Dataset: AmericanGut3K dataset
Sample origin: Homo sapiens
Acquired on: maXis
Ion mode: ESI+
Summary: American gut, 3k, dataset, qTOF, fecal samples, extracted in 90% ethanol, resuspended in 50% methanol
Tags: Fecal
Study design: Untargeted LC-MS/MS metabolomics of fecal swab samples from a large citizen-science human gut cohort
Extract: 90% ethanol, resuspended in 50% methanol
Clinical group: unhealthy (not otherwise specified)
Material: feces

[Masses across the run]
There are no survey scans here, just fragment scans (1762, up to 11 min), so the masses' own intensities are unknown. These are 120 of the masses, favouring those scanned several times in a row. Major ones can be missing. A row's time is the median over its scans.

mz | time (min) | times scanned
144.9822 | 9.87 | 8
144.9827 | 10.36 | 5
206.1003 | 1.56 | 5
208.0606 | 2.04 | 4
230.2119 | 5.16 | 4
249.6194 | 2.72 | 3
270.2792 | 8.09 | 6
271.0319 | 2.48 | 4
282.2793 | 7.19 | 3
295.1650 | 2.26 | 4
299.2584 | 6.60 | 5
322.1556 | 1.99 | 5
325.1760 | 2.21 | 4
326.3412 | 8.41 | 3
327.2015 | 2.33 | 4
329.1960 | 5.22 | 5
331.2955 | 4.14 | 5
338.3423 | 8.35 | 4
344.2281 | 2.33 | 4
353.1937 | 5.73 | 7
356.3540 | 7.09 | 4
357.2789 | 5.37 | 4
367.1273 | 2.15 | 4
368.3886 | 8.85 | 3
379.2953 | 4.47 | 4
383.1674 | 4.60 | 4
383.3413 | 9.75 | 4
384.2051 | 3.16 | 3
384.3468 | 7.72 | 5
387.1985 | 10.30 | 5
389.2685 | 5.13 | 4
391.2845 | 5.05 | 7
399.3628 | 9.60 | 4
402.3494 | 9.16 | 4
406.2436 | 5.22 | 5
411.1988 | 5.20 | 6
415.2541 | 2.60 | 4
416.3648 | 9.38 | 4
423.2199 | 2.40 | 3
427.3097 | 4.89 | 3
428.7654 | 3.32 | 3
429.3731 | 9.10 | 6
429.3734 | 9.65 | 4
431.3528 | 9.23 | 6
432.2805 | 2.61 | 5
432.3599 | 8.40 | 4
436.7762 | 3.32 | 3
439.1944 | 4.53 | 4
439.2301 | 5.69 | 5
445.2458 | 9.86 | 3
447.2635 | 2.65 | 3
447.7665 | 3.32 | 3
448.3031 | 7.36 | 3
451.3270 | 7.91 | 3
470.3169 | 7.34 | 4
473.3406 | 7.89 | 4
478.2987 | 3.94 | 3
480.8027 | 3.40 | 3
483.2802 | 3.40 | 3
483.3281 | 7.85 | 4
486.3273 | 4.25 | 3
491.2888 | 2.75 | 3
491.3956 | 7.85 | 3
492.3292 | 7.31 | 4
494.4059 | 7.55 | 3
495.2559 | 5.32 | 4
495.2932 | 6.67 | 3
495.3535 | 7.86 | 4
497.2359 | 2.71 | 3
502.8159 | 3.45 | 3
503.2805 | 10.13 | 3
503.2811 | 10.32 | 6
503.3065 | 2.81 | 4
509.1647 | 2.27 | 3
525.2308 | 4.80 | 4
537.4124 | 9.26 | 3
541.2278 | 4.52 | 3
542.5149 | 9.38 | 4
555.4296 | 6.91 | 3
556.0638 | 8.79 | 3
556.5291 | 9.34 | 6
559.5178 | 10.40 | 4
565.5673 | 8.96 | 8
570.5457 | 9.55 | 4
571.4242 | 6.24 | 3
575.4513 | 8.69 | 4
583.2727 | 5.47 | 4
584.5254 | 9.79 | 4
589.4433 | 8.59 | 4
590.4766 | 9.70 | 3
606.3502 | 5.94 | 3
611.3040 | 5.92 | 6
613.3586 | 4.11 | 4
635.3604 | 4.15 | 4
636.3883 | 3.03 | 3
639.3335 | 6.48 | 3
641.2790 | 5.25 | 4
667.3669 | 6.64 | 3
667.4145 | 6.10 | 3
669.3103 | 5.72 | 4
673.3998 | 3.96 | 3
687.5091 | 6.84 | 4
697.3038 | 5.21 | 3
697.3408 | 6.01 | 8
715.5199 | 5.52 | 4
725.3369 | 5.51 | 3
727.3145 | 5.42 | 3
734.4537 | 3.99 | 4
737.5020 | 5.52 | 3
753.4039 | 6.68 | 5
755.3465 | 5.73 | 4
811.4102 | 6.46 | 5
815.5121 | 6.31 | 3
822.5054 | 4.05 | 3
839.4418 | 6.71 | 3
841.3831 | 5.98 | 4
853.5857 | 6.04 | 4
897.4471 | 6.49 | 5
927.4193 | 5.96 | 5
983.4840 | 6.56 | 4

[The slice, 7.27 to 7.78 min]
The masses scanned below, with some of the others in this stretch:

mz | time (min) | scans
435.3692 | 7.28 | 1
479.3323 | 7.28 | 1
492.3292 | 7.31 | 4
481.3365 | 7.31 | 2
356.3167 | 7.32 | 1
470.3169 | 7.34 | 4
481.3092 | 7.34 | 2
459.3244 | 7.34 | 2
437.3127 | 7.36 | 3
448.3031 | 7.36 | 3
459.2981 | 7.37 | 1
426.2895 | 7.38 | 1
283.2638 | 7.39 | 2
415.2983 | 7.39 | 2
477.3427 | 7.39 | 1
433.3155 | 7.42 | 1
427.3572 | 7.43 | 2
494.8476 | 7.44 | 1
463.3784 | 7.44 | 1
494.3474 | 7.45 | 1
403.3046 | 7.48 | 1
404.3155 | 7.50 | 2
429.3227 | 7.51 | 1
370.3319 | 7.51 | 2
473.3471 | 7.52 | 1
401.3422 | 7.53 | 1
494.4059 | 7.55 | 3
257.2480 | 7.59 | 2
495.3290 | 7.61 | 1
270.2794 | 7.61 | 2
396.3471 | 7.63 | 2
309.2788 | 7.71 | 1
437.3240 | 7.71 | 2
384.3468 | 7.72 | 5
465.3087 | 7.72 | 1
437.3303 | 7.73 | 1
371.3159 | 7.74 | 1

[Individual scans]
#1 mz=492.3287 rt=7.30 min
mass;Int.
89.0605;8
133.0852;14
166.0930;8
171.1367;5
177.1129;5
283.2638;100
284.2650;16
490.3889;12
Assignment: Tentative composition C28H46NO6+. This scan alone may not settle the call. Confidence 0.71.
Annotated peaks:
  171.1367 C10H19O2+
  283.2638 C18H35O2+

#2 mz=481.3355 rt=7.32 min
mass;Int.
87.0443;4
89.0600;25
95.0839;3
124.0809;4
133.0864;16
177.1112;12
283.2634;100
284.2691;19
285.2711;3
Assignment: Candidate ion formulas, none certain: C24H49O9+, score 0.34. By mass alone: 89.0600 C4H9O2+.

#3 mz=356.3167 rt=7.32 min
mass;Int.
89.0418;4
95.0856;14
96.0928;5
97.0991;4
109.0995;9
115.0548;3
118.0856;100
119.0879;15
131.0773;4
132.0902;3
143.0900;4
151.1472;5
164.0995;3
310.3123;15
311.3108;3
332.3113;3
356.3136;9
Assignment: Likely N-Palmitoyl valine, CCCCCCCCCCCCCCCC(=O)NC(C(=O)O)C(C)C or a close isomer (C21H41NO3, [M+H]+). Confidence 0.75. Class: Carboxylic acids and derivatives.
Annotated peaks:
  95.0856 C7H11+
  118.0856 C5H12NO2+
  151.1472 C11H19+
  356.3136 precursor
Possible structures for C21H41NO3 [M+H]+ (probability):
  0.41 N-Palmitoyl valine, CCCCCCCCCCCCCCCC(=O)NC(C(=O)O)C(C)C
  0.59 other

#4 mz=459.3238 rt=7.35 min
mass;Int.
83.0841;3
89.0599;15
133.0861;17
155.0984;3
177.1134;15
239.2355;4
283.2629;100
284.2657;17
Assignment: Tentative composition C27H43N2O4+. This scan alone may not settle the call. Confidence 0.56.
Annotated peaks:
  283.2629 C18H35O2+ loss of C9H8N2O2

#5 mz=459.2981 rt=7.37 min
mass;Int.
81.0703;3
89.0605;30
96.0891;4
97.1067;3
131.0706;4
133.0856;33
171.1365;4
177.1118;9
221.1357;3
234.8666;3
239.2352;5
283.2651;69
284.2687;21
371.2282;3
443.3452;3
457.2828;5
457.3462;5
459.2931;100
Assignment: Tentative composition C24H43O8+. This scan alone may not settle the call.

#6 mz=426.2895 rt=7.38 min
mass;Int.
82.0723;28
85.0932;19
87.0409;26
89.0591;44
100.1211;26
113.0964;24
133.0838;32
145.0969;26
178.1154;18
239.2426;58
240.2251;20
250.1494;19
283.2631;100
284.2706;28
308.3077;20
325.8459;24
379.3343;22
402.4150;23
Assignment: By mass alone: 145.0969 C6H13N2O2+, 113.0964 C7H13O+, 89.0591 C4H9O2+.

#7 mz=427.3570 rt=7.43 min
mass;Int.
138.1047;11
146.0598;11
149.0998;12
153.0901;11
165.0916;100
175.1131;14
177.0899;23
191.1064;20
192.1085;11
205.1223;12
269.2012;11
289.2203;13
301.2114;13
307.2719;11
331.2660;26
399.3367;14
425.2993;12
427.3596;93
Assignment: Candidate ion formulas, none certain: C29H47O2+, score 0.36. By mass alone: 165.0916 C10H13O2+.

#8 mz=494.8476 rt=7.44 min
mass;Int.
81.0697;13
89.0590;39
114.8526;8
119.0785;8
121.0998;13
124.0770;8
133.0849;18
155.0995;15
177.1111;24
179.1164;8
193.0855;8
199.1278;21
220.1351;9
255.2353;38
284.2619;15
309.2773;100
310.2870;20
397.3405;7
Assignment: By mass alone: 89.0590 C4H9O2+, 81.0697 C6H9+.

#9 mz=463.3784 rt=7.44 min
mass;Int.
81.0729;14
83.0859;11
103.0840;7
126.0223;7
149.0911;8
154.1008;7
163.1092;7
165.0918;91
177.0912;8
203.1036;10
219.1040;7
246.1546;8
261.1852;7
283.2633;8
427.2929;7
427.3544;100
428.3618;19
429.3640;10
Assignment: Tentative composition C29H51O4+. Confidence 0.88.
Annotated peaks:
  83.0859 C6H11+
  177.0912 C11H13O2+
  261.1852 C17H25O2+
  283.2633 C18H35O2+ loss of C11H16O2
  427.3544 C29H47O2+ loss of 2 H2O
  428.3618 C29H48O2+•
Possible structures for C29H50O4 [M+H]+ (probability):
  0.07 Alpha-Tocospiro A, CC(=O)C1(O)C(C)=C(C)C(=O)C12CCC(C)(CCCC(C)CCCC(C)CCCC(C)C)O2
  0.05 CC1=C(C)C(=O)C(CCC(C)(O)CCCC(C)CCCC(C)CCCC(C)CO)=C(C)C1=O
  0.04 CC1=C(C)C(=O)C(CCC(C)(O)CCCC(C)CCCC(C)CCCC(C)(C)O)=C(C)C1=O
  0.84 other

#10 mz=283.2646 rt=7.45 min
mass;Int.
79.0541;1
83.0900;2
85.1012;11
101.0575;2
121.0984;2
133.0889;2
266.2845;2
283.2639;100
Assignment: C18H35O2+; most likely C18H34O2 as [M+H]+. No structure assigned. This scan alone may not settle the call. Confidence 0.83.
Annotated peaks:
  79.0541 C6H7+
  85.1012 C6H13+ loss of C12H22O2
  283.2639 precursor
Possible structures for C18H34O2 [M+H]+ (probability):
  0.40 5-tetradecyloxolan-2-one, CCCCCCCCCCCCCCC1CCC(=O)O1
  0.04 4-[4-(4-hydroxycyclohexyl)hexan-3-yl]cyclohexan-1-ol, CCC(C1CCC(O)CC1)C(CC)C1CCC(O)CC1
  0.56 other

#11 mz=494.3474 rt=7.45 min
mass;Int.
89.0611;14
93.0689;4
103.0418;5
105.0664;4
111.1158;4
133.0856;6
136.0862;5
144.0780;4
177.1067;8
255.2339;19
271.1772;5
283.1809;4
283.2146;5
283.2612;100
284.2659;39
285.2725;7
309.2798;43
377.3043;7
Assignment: Tentative composition C28H48NO6+. This scan alone may not settle the call. Confidence 0.80.
Annotated peaks:
  93.0689 C7H9+
  111.1158 C8H15+
  283.2612 C18H35O2+
  309.2798 C20H37O2+ loss of C8H11NO4
  377.3043 C24H41O3+ loss of C4H7NO3

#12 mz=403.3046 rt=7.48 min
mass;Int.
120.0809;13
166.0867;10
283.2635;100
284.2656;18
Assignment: Candidate ion formulas, none certain: C22H43O6+, score 0.37. By mass alone: 166.0867 C9H12NO2+, 120.0809 C8H10N+.

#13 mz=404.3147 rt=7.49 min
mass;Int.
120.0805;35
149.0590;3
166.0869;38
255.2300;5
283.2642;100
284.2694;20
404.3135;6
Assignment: [M+H]+ of C25H41NO3; a weak lead is Phe-C16:0, CCCCCCCCCCCCCCCC(=O)NC(Cc1ccccc1)C(=O)O or something close to it. Confidence 0.63. Class: Carboxylic acids and derivatives.
Annotated peaks:
  120.0805 C8H10N+
  166.0869 C9H12NO2+
  255.2300 C16H31O2+ loss of C9H11NO
  283.2642 C18H35O2+ loss of C7H7NO
  404.3135 precursor

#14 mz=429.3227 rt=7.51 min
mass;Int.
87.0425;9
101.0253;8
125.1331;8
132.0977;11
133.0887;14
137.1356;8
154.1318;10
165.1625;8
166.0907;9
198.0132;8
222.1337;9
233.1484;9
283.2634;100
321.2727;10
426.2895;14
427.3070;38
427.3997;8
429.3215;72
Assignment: Tentative composition C24H45O6+. This scan alone may not settle the call. Confidence 0.77.
Annotated peaks:
  125.1331 C9H17+
  165.1625 C12H21+
  283.2634 C18H35O2+ loss of C6H10O4
  429.3215 precursor

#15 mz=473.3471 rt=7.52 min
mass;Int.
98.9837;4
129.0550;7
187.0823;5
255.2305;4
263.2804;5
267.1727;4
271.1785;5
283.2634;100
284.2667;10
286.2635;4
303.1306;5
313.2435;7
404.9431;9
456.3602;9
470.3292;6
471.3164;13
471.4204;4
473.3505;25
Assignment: Tentative composition C26H49O7+. Confidence 0.72.
Annotated peaks:
  129.0550 C6H9O3+
  255.2305 C16H31O2+
  283.2634 C18H35O2+ loss of C8H14O5
  473.3505 precursor

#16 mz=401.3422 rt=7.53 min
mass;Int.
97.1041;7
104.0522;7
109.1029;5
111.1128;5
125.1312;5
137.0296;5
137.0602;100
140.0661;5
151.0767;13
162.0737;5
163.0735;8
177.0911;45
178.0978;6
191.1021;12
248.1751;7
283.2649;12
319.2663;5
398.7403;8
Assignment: C27H45O2+; most likely C27H44O2 as [M+H]+. No structure assigned. This scan alone may not settle the call. Confidence 0.76.
Annotated peaks:
  125.1312 C9H17+
  137.0602 C8H9O2+
  177.0911 C11H13O2+
Possible structures for C27H44O2 [M+H]+ (probability):
  0.11 2,8-dimethyl-2-(4,8,12-trimethyltridecyl)chromen-6-ol, Cc1cc(O)cc2c1OC(C)(CCCC(C)CCCC(C)CCCC(C)C)C=C2
  0.09 CC(=CCCC1(C)CCc2cc(O)cc(C)c2O1)CCCC(C)CCCC(C)C
  0.09 CC(=CCCC(C)CCCC1(C)CCc2cc(O)cc(C)c2O1)CCCC(C)C
  0.71 other

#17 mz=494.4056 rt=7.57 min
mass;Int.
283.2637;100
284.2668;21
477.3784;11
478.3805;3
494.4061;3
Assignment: Composition C26H56NO7+; not identified further. Much of the strong signal is not assigned to this ion.

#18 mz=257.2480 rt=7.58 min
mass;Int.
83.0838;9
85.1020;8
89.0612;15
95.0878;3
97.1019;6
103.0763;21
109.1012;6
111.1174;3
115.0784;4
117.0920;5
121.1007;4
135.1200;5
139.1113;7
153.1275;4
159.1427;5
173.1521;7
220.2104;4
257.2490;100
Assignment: By mass alone: 111.1174 C8H15+, 97.1019 C7H13+, 85.1020 C6H13+.

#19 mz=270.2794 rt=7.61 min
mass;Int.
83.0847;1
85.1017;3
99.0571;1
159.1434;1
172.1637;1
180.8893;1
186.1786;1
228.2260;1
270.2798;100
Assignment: Tentative composition C17H36NO+.

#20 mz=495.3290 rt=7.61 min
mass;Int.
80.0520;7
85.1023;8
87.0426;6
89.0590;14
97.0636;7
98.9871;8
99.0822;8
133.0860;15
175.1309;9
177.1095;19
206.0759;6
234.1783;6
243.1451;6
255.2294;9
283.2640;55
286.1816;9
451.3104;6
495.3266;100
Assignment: By mass alone: 89.0590 C4H9O2+.

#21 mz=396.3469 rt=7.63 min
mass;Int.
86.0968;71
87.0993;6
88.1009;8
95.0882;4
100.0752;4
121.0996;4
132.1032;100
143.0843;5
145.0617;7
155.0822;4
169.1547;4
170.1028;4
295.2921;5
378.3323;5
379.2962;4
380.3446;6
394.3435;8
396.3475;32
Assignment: Composition C24H46NO3+; not identified further. This scan alone may not settle the call.

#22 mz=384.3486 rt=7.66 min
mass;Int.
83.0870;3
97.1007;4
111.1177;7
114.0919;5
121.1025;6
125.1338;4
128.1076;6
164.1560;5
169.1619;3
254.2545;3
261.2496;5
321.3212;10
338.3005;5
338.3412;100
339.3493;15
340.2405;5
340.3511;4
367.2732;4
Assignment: Tentative composition C23H46NO3+. Confidence 0.88.
Annotated peaks:
  114.0919 C6H12NO+
  128.1076 C7H14NO+
  338.3412 C22H44NO+ loss of CH2O2

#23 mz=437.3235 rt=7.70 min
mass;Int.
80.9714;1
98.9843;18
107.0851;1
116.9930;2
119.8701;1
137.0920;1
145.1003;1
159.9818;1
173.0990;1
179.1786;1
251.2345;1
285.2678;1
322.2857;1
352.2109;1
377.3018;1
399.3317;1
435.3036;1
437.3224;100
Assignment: Tentative composition C24H46NaO5+. Another ion of the same compound would help confirm this. Confidence 0.62.
Annotated peaks:
  107.0851 C8H11+
  145.1003 C11H13+
  179.1786 C13H23+
  251.2345 C15H32NaO+ loss of C9H14O4
  437.3224 precursor

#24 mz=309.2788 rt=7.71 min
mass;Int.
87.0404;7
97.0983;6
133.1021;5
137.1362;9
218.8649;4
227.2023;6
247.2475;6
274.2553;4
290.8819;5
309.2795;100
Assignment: Tentative composition C20H37O2+.

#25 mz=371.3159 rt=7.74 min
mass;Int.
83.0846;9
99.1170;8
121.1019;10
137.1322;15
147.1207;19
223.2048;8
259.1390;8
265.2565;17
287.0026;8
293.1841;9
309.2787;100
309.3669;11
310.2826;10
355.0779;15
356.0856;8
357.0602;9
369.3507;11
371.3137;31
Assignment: Tentative composition C22H43O4+. Confidence 0.84.
Annotated peaks:
  83.0846 C6H11+
  99.1170 C7H15+
  121.1019 C9H13+
  137.1322 C10H17+
  223.2048 C15H27O+ loss of C7H16O3
  309.2787 C20H37O2+ loss of C2H6O2
  371.3137 precursor

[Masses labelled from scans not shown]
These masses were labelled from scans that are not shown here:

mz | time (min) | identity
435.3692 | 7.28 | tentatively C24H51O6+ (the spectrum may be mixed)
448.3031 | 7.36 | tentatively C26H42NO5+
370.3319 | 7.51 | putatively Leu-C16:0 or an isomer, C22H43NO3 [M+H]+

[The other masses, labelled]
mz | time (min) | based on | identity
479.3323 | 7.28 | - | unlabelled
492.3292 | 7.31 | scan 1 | tentatively C28H46NO6+
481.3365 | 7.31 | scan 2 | unlabelled
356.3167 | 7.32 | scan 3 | likely N-Palmitoyl valine or an isomer, C21H41NO3 [M+H]+
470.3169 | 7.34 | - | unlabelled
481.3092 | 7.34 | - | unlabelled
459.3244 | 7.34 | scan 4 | tentatively C27H43N2O4+
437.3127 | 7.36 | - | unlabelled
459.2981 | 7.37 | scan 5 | tentatively C24H43O8+
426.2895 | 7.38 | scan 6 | unlabelled
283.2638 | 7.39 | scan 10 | probably C18H34O2 [M+H]+
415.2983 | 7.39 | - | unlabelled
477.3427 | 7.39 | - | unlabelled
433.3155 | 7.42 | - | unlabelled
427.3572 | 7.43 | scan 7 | unlabelled
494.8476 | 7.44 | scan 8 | unlabelled
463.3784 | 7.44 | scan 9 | tentatively C29H51O4+
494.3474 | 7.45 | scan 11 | tentatively C28H48NO6+
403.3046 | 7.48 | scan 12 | unlabelled
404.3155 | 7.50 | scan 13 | tentatively Phe-C16:0 or an isomer, C25H41NO3 [M+H]+
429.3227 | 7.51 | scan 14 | tentatively C24H45O6+
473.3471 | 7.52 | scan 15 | tentatively C26H49O7+
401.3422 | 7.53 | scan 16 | probably C27H44O2 [M+H]+
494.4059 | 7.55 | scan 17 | probably C26H56NO7+ (the spectrum may be mixed)
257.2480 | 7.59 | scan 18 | unlabelled
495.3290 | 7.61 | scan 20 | unlabelled
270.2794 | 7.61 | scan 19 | tentatively C17H36NO+
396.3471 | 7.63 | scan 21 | probably C24H46NO3+
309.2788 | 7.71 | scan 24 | tentatively C20H37O2+
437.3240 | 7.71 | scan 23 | tentatively C24H46NaO5+
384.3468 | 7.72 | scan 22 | tentatively C23H46NO3+
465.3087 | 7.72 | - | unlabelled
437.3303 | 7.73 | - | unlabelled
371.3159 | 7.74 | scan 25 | tentatively C22H43O4+